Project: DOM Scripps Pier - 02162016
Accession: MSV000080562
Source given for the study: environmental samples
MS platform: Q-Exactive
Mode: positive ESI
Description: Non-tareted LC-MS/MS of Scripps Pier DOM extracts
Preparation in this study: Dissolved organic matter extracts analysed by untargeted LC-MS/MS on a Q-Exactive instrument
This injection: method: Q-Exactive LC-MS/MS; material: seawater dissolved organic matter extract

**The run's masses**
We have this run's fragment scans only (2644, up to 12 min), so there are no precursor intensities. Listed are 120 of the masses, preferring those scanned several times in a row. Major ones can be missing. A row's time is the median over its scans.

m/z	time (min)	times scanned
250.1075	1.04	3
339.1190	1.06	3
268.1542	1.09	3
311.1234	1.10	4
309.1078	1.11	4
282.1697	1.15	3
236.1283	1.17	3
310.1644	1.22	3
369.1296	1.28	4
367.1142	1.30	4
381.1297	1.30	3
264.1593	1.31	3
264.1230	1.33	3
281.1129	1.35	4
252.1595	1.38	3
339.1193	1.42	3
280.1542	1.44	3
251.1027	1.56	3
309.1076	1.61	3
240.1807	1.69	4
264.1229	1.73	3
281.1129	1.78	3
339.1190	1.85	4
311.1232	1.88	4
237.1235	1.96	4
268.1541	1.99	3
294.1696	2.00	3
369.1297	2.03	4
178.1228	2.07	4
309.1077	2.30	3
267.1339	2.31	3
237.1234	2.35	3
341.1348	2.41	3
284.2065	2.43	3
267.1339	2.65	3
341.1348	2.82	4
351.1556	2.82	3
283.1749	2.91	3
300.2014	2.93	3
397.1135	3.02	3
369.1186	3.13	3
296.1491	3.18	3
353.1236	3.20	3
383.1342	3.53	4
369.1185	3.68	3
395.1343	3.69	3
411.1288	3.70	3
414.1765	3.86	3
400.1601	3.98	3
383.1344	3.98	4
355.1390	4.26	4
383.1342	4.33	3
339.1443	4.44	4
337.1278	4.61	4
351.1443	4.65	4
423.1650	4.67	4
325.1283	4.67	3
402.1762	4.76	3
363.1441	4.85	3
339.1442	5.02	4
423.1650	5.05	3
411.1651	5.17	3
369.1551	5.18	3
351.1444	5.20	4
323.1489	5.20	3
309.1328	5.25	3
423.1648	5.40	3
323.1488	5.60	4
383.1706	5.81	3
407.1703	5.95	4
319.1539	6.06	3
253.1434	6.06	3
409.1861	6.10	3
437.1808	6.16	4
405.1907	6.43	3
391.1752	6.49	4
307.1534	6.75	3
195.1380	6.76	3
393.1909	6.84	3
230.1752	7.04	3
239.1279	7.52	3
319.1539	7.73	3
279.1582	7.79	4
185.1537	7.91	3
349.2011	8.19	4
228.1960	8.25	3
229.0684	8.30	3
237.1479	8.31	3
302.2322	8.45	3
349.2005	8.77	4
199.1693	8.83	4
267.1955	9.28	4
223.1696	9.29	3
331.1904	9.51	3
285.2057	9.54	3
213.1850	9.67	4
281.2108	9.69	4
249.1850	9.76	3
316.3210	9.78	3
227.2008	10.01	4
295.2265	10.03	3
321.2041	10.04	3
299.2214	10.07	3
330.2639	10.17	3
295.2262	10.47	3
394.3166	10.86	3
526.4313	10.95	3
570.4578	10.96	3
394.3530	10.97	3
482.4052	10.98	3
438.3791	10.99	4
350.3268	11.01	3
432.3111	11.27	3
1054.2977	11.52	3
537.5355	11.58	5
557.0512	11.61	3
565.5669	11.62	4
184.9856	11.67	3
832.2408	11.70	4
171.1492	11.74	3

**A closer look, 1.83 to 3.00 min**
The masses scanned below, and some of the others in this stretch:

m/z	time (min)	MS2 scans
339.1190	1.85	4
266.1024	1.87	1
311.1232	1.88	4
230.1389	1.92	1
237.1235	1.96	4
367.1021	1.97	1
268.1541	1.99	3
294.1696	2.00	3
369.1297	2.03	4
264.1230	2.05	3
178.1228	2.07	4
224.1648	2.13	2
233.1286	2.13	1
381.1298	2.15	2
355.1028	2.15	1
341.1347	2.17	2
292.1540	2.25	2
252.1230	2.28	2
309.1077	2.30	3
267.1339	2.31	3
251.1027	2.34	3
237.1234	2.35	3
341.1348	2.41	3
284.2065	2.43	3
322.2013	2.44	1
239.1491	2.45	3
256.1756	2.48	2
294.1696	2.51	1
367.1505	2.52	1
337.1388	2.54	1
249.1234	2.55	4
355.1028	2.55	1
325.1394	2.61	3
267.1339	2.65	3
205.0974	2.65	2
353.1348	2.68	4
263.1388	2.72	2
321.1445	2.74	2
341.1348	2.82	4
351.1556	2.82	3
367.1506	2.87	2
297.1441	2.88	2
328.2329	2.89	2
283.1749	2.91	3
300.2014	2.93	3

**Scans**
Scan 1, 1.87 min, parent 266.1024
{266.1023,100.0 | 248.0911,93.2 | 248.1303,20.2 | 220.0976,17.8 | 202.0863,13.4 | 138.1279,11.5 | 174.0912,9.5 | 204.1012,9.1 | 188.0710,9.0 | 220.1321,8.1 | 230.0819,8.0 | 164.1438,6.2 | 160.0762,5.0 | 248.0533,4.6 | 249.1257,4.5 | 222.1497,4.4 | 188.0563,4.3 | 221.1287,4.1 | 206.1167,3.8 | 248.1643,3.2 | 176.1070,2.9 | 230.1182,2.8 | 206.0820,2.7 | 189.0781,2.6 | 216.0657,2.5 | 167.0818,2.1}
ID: Ion C13H16NO5+, likely [M+H]+ of C13H15NO5; structure open. A better scan would help confirm this.
Peak assignments:
  266.1023 C13H16NO5+ (precursor)
  248.0911 C13H14NO4+ (H2O lost)
  230.0819 C13H12NO3+ (2 H2O lost)
  220.0976 C12H14NO3+ (CH2O2 lost)
  204.1012 C12H14NO2+ (CH2O3 lost)
  202.0863 C12H12NO2+ (CH2O2 + H2O lost)
  188.0710 C11H10NO2+ (C2H6O3 lost)
  188.0563 C7H10NO5+ (C6H6 lost)
  174.0912 C11H12NO+ (C2H4O4 lost)
  160.0762 C10H10NO+

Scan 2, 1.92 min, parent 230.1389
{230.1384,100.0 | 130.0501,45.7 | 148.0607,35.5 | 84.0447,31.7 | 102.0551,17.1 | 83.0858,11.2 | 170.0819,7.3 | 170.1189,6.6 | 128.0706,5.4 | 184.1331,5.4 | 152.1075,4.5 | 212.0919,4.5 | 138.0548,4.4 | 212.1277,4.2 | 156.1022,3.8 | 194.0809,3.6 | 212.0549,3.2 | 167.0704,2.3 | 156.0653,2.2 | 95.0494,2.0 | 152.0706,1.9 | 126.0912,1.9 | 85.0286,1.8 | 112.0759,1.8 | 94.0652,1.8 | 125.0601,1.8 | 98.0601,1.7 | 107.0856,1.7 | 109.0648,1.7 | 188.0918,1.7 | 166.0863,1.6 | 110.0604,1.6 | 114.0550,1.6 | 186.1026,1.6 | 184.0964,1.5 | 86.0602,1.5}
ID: [M+H]+ of C11H19NO4, probably 2-(cyclohexylamino)pentanedioic acid, O=C(O)CCC(NC1CCCCC1)C(=O)O. Likely class: Carboxylic acids and derivatives.
Peak assignments:
  230.1384 C11H20NO4+ (precursor)
  212.1277 C11H18NO3+ (H2O lost)
  184.1331 C10H18NO2+ (CH2O2 lost)
  170.0819 C8H12NO3+ (C3H8O lost)
  167.0704 C9H11O3+
  156.1022 C8H14NO2+ (*C(NC1CCCCC1)C(=O)O)
  156.0653 C7H10NO3+ (C4H10O lost)
  152.1075 C9H14NO+ (C2H6O3 lost)
  152.0706 C8H10NO2+
  148.0607 C5H10NO4+ (*NC(CCC(=O)O)C(=O)O)
  130.0501 C5H8NO3+
  128.0706 C6H10NO2+
  126.0912 C7H12NO+
  102.0551 C4H8NO2+
  95.0494 C6H7O+
  85.0286 C4H5O2+
  84.0447 C4H6NO+
  83.0858 C6H11+ (*C1CCCCC1)
Ranked candidates for C11H19NO4 [M+H]+:
  2-(cyclohexylamino)pentanedioic acid, O=C(O)CCC(NC1CCCCC1)C(=O)O 0.71
  something else 0.29

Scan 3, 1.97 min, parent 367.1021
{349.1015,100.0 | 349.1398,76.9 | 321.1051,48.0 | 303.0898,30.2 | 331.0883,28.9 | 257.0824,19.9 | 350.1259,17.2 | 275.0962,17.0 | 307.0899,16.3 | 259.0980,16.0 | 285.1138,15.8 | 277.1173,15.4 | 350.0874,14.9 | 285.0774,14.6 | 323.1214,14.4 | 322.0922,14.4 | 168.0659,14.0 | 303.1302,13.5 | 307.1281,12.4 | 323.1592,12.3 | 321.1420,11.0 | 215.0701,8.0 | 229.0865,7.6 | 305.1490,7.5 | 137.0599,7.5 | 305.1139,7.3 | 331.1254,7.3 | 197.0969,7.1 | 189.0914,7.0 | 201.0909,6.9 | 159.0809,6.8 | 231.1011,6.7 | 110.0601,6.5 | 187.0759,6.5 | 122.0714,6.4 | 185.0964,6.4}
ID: Small ions: 168.0659 C8H10NO3+, 137.0599 C8H9O2+, 122.0714 C6H8N3+, 110.0601 C6H8NO+.

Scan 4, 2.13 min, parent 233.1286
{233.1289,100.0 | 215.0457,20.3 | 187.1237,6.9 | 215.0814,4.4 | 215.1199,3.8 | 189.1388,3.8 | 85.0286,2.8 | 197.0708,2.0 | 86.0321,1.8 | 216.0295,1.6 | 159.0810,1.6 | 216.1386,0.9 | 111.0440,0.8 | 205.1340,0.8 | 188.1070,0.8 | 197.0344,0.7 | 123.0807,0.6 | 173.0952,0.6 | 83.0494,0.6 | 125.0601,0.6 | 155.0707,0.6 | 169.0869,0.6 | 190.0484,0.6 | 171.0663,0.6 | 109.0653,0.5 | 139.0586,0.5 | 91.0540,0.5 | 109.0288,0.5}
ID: Ion C13H17N2O2+, likely [M+H]+ of C13H16N2O2; structure open.

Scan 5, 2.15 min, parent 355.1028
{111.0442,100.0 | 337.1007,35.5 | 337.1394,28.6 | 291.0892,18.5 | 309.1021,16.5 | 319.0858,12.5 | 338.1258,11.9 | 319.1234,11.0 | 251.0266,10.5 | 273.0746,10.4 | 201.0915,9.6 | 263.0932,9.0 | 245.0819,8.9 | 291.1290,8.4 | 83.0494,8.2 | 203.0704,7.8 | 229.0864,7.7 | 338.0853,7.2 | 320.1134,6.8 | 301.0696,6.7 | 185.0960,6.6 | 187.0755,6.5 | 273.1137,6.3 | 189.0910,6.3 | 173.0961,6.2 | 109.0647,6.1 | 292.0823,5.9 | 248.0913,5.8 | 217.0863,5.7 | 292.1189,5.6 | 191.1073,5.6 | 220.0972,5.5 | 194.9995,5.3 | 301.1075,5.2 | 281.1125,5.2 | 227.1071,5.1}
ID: Ion C16H19O9+, likely [M+H]+ of C16H18O9; structure open.

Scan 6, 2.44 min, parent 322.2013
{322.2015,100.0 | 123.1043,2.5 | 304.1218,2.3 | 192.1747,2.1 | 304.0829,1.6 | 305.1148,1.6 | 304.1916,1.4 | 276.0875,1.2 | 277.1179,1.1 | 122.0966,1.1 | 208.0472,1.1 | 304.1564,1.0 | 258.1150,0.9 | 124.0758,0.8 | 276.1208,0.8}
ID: Best ion formula, uncertain: C18H28NO4+. A better scan would help confirm this.

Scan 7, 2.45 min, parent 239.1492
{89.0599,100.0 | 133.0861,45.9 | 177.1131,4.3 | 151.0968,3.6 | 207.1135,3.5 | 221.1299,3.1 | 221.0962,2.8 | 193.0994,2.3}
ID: [M+H]+ of C10H22O6, probably pentaethylene glycol, OCCOCCOCCOCCOCCO. Likely class: Organooxygen compounds.
Peak assignments:
  177.1131 C8H17O4+ (*CCOCCOCCOCCO)
  133.0861 C6H13O3+ (*CCOCCOCCO)
  89.0599 C4H9O2+ (*CCOCCO)
Ranked candidates for C10H22O6 [M+H]+:
  pentaethylene glycol, OCCOCCOCCOCCOCCO 0.89
  something else 0.11

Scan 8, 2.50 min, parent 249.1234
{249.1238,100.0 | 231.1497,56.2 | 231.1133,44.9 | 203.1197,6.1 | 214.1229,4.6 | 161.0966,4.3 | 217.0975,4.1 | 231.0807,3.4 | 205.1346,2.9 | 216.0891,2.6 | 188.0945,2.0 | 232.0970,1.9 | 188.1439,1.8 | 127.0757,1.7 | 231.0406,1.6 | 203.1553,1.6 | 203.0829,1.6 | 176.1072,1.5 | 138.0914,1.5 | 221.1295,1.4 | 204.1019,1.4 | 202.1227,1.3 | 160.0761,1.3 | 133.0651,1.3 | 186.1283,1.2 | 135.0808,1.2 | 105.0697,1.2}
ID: Best ion formula, uncertain: C13H17N2O3+.

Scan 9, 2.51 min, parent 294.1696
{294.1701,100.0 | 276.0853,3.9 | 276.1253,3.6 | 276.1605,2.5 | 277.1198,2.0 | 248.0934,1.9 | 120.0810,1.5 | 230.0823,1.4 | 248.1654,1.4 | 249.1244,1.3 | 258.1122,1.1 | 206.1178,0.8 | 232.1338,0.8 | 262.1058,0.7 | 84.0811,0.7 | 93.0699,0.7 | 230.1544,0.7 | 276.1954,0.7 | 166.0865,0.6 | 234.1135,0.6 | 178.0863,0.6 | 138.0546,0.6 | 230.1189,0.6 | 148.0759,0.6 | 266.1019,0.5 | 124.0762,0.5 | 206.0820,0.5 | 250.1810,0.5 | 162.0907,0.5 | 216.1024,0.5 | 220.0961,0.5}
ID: Best ion formula, uncertain: C16H24NO4+.

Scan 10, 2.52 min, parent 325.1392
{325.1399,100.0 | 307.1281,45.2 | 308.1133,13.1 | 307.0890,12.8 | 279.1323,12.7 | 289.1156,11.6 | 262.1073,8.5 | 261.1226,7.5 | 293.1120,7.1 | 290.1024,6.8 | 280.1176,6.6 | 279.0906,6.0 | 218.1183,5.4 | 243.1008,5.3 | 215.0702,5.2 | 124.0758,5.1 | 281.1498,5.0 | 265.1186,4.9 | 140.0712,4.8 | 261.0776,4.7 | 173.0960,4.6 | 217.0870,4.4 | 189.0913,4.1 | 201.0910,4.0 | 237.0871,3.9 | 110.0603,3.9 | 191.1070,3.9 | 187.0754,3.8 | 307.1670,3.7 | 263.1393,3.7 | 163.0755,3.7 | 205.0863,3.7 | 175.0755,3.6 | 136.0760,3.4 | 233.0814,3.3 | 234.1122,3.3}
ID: Ion C15H21N2O6+, likely [M+H]+ of C15H20N2O6; structure open.

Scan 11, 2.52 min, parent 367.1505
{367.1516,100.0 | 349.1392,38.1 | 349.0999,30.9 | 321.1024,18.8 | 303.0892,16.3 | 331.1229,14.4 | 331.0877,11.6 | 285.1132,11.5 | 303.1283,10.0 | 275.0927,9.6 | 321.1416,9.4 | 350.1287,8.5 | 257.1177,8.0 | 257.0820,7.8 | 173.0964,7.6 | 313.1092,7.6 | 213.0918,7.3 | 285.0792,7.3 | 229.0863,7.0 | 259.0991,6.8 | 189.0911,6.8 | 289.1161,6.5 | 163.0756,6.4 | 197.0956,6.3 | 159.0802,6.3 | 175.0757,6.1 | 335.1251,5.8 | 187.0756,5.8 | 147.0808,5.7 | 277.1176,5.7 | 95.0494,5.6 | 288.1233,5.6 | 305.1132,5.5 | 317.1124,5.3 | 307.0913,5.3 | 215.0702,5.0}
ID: Neutral losses: H2O to 349.1392, CH4O to 335.1251. Small ions: 95.0494 C6H7O+.

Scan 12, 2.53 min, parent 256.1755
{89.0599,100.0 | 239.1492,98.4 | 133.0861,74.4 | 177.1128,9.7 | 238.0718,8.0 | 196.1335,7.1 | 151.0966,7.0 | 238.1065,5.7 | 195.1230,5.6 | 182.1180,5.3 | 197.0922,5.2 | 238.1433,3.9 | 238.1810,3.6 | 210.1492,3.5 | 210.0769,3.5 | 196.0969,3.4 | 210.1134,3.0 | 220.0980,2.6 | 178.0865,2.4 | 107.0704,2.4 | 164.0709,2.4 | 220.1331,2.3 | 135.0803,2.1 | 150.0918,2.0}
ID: Comes out with scan 7, and together they fit one molecule, C10H22O6, as [M+H]+ there and [M+NH4]+ here. [M+NH4]+ of C10H22O6, probably pentaethylene glycol, OCCOCCOCCOCCOCCO.
Peak assignments:
  239.1492 C10H23O6+ (NH3 lost)
  195.1230 C8H19O5+ (*OCCOCCOCCOCCO)
  177.1128 C8H17O4+ (*CCOCCOCCOCCO)
  151.0966 C6H15O4+ (*OCCOCCOCCO)
  133.0861 C6H13O3+ (*CCOCCOCCO)
  89.0599 C4H9O2+ (*CCOCCO)
Ranked candidates for C10H22O6 [M+NH4]+:
  pentaethylene glycol, OCCOCCOCCOCCOCCO 0.90
  something else 0.10

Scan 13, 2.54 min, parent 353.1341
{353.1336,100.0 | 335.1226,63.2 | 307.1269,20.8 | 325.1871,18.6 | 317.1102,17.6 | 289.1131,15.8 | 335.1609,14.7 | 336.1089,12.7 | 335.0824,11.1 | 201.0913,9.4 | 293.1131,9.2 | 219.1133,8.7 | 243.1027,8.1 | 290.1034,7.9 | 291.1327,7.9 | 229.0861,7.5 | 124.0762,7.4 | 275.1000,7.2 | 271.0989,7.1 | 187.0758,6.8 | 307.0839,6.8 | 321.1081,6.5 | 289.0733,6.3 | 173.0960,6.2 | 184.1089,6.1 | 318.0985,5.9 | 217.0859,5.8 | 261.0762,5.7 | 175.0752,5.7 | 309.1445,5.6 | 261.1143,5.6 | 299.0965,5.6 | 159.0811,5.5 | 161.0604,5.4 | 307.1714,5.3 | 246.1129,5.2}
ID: Best ion formula, uncertain: C16H21N2O7+.

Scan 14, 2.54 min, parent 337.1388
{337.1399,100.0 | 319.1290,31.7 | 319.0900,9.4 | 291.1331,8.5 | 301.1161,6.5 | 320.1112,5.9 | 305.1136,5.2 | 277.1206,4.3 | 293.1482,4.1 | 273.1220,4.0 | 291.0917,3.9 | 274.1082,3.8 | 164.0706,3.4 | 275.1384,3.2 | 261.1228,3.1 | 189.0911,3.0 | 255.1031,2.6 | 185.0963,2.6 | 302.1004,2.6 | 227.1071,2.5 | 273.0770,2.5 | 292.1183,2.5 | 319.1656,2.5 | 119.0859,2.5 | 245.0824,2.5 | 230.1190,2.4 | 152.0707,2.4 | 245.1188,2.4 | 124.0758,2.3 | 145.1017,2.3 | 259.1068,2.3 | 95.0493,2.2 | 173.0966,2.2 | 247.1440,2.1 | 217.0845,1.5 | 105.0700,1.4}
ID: Ion C16H21N2O6+, likely [M+H]+ of C16H20N2O6; structure open.
Peak assignments:
  337.1399 C16H21N2O6+ (precursor)
  319.1290 C16H19N2O5+ (H2O lost)
  305.1136 C15H17N2O5+ (CH4O lost)
  292.1183 C15H18NO5+ (CH3NO lost)
  275.1384 C15H19N2O3+ (CH2O3 lost)
  274.1082 C15H16NO4+ (CH5NO2 lost)
  273.1220 C12H19NO6+•
  273.0770 C15H13O5+
  261.1228 C14H17N2O3+ (C2H4O3 lost)
  247.1440 C14H19N2O2+ (C2H2O4 lost)
  227.1071 C15H15O2+
  189.0911 C12H13O2+
  185.0963 C13H13O+
  173.0966 C12H13O+
  164.0706 C9H10NO2+
  152.0707 C8H10NO2+
  145.1017 C11H13+
  124.0758 C7H10NO+
  119.0859 C9H11+
  105.0700 C8H9+
  95.0493 C6H7O+

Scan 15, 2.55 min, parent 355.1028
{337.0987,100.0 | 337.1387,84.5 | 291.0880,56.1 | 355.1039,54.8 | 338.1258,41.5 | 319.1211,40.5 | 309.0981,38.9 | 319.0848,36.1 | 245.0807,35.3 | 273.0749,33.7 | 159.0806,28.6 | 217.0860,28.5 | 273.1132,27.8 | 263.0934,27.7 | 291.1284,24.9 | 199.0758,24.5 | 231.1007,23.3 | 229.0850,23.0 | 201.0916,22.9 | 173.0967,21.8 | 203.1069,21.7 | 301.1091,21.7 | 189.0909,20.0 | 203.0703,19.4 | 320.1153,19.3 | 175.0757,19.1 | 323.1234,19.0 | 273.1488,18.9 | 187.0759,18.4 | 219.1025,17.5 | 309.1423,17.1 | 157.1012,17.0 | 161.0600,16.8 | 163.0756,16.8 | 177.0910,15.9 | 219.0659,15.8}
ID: Best ion formula, uncertain: C16H19O9+. A better scan would help confirm this.

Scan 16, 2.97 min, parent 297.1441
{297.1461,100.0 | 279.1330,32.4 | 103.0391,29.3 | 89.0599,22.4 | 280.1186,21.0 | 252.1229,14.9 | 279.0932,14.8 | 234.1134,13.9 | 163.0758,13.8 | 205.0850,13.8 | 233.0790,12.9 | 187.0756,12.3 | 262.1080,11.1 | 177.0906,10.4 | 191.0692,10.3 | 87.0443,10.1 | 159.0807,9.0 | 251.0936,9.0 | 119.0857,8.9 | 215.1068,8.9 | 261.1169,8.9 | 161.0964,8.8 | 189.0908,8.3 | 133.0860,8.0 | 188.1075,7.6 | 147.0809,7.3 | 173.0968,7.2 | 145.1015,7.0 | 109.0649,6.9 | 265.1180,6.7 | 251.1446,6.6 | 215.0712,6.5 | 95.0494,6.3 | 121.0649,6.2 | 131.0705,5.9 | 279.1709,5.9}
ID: Ion formula C14H21N2O5+; adduct and structure open.
Peak assignments:
  297.1461 C14H21N2O5+ (precursor)
  280.1186 C14H18NO5+ (NH3 lost)
  265.1180 C13H17N2O4+ (CH4O lost)
  262.1080 C14H16NO4+ (H2O + NH3 lost)
  252.1229 C13H18NO4+ (CH3NO lost)
  234.1134 C13H16NO3+ (CH5NO2 lost)
  215.0712 C13H11O3+
  189.0908 C12H13O2+
  188.1075 C12H14NO+
  187.0756 C12H11O2+
  177.0906 C11H13O2+
  173.0968 C12H13O+
  163.0758 C10H11O2+
  161.0964 C11H13O+
  159.0807 C11H11O+
  147.0809 C10H11O+
  145.1015 C11H13+
  133.0860 C6H13O3+
  131.0705 C6H11O3+
  121.0649 C8H9O+
  119.0857 C9H11+
  109.0649 C7H9O+
  103.0391 C4H7O3+
  95.0494 C6H7O+
  89.0599 C4H9O2+
  87.0443 C4H7O2+

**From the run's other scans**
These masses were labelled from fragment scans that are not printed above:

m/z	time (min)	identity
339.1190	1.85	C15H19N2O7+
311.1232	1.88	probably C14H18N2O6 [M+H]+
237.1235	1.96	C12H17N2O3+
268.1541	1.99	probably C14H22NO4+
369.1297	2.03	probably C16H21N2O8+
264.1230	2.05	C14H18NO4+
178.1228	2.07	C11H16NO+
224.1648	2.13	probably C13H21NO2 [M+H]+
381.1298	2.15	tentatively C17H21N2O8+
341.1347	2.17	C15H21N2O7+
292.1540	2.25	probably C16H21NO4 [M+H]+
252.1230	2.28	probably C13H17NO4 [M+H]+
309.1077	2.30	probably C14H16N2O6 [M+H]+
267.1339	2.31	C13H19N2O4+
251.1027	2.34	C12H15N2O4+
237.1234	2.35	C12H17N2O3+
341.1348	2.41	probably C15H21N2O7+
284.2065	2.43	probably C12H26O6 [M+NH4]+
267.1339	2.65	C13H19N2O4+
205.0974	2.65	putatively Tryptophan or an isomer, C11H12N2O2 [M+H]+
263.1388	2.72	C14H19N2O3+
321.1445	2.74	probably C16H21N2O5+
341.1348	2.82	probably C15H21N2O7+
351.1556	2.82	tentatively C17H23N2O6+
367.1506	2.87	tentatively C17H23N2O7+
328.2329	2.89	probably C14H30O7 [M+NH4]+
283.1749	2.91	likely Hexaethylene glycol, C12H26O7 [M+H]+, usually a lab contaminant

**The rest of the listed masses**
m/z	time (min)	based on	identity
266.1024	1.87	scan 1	probably C13H15NO5 [M+H]+
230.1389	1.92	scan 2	likely 2-(cyclohexylamino)pentanedioic acid, C11H19NO4 [M+H]+
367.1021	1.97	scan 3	no label
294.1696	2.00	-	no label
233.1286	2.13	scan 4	probably C13H16N2O2 [M+H]+
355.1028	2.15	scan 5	probably C16H18O9 [M+H]+
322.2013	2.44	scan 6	tentatively C18H28NO4+
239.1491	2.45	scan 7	likely pentaethylene glycol, C10H22O6 [M+H]+, usually a lab contaminant
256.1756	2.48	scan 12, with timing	probably [M+NH4]+ of the molecule that gives 239.1491 (likely pentaethylene glycol), usually a lab contaminant
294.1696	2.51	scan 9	tentatively C16H24NO4+
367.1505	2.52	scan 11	no label
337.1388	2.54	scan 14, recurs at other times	probably C16H20N2O6 [M+H]+ (perhaps background, or a peak's tail)
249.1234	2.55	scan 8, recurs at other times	tentatively C13H17N2O3+ (perhaps background, or a peak's tail)
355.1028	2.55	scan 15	tentatively C16H19O9+
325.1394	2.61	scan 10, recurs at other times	probably C15H20N2O6 [M+H]+ (perhaps background, or a peak's tail)
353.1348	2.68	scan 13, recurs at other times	tentatively C16H21N2O7+ (perhaps background, or a peak's tail)
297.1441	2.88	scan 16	C14H21N2O5+
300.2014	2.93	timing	probably [M+NH4]+ of the molecule that gives 283.1749 (likely Hexaethylene glycol), usually a lab contaminant

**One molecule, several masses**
- At 2.45 min, 2 masses probably come from one molecule, likely pentaethylene glycol (C10H22O6), usually a lab contaminant: 239.1491 [M+H]+ and 256.1756 [M+NH4]+.
- At 2.91 min, 2 masses probably come from one molecule, likely Hexaethylene glycol (C12H26O7), usually a lab contaminant: 283.1749 [M+H]+ and 300.2014 [M+NH4]+.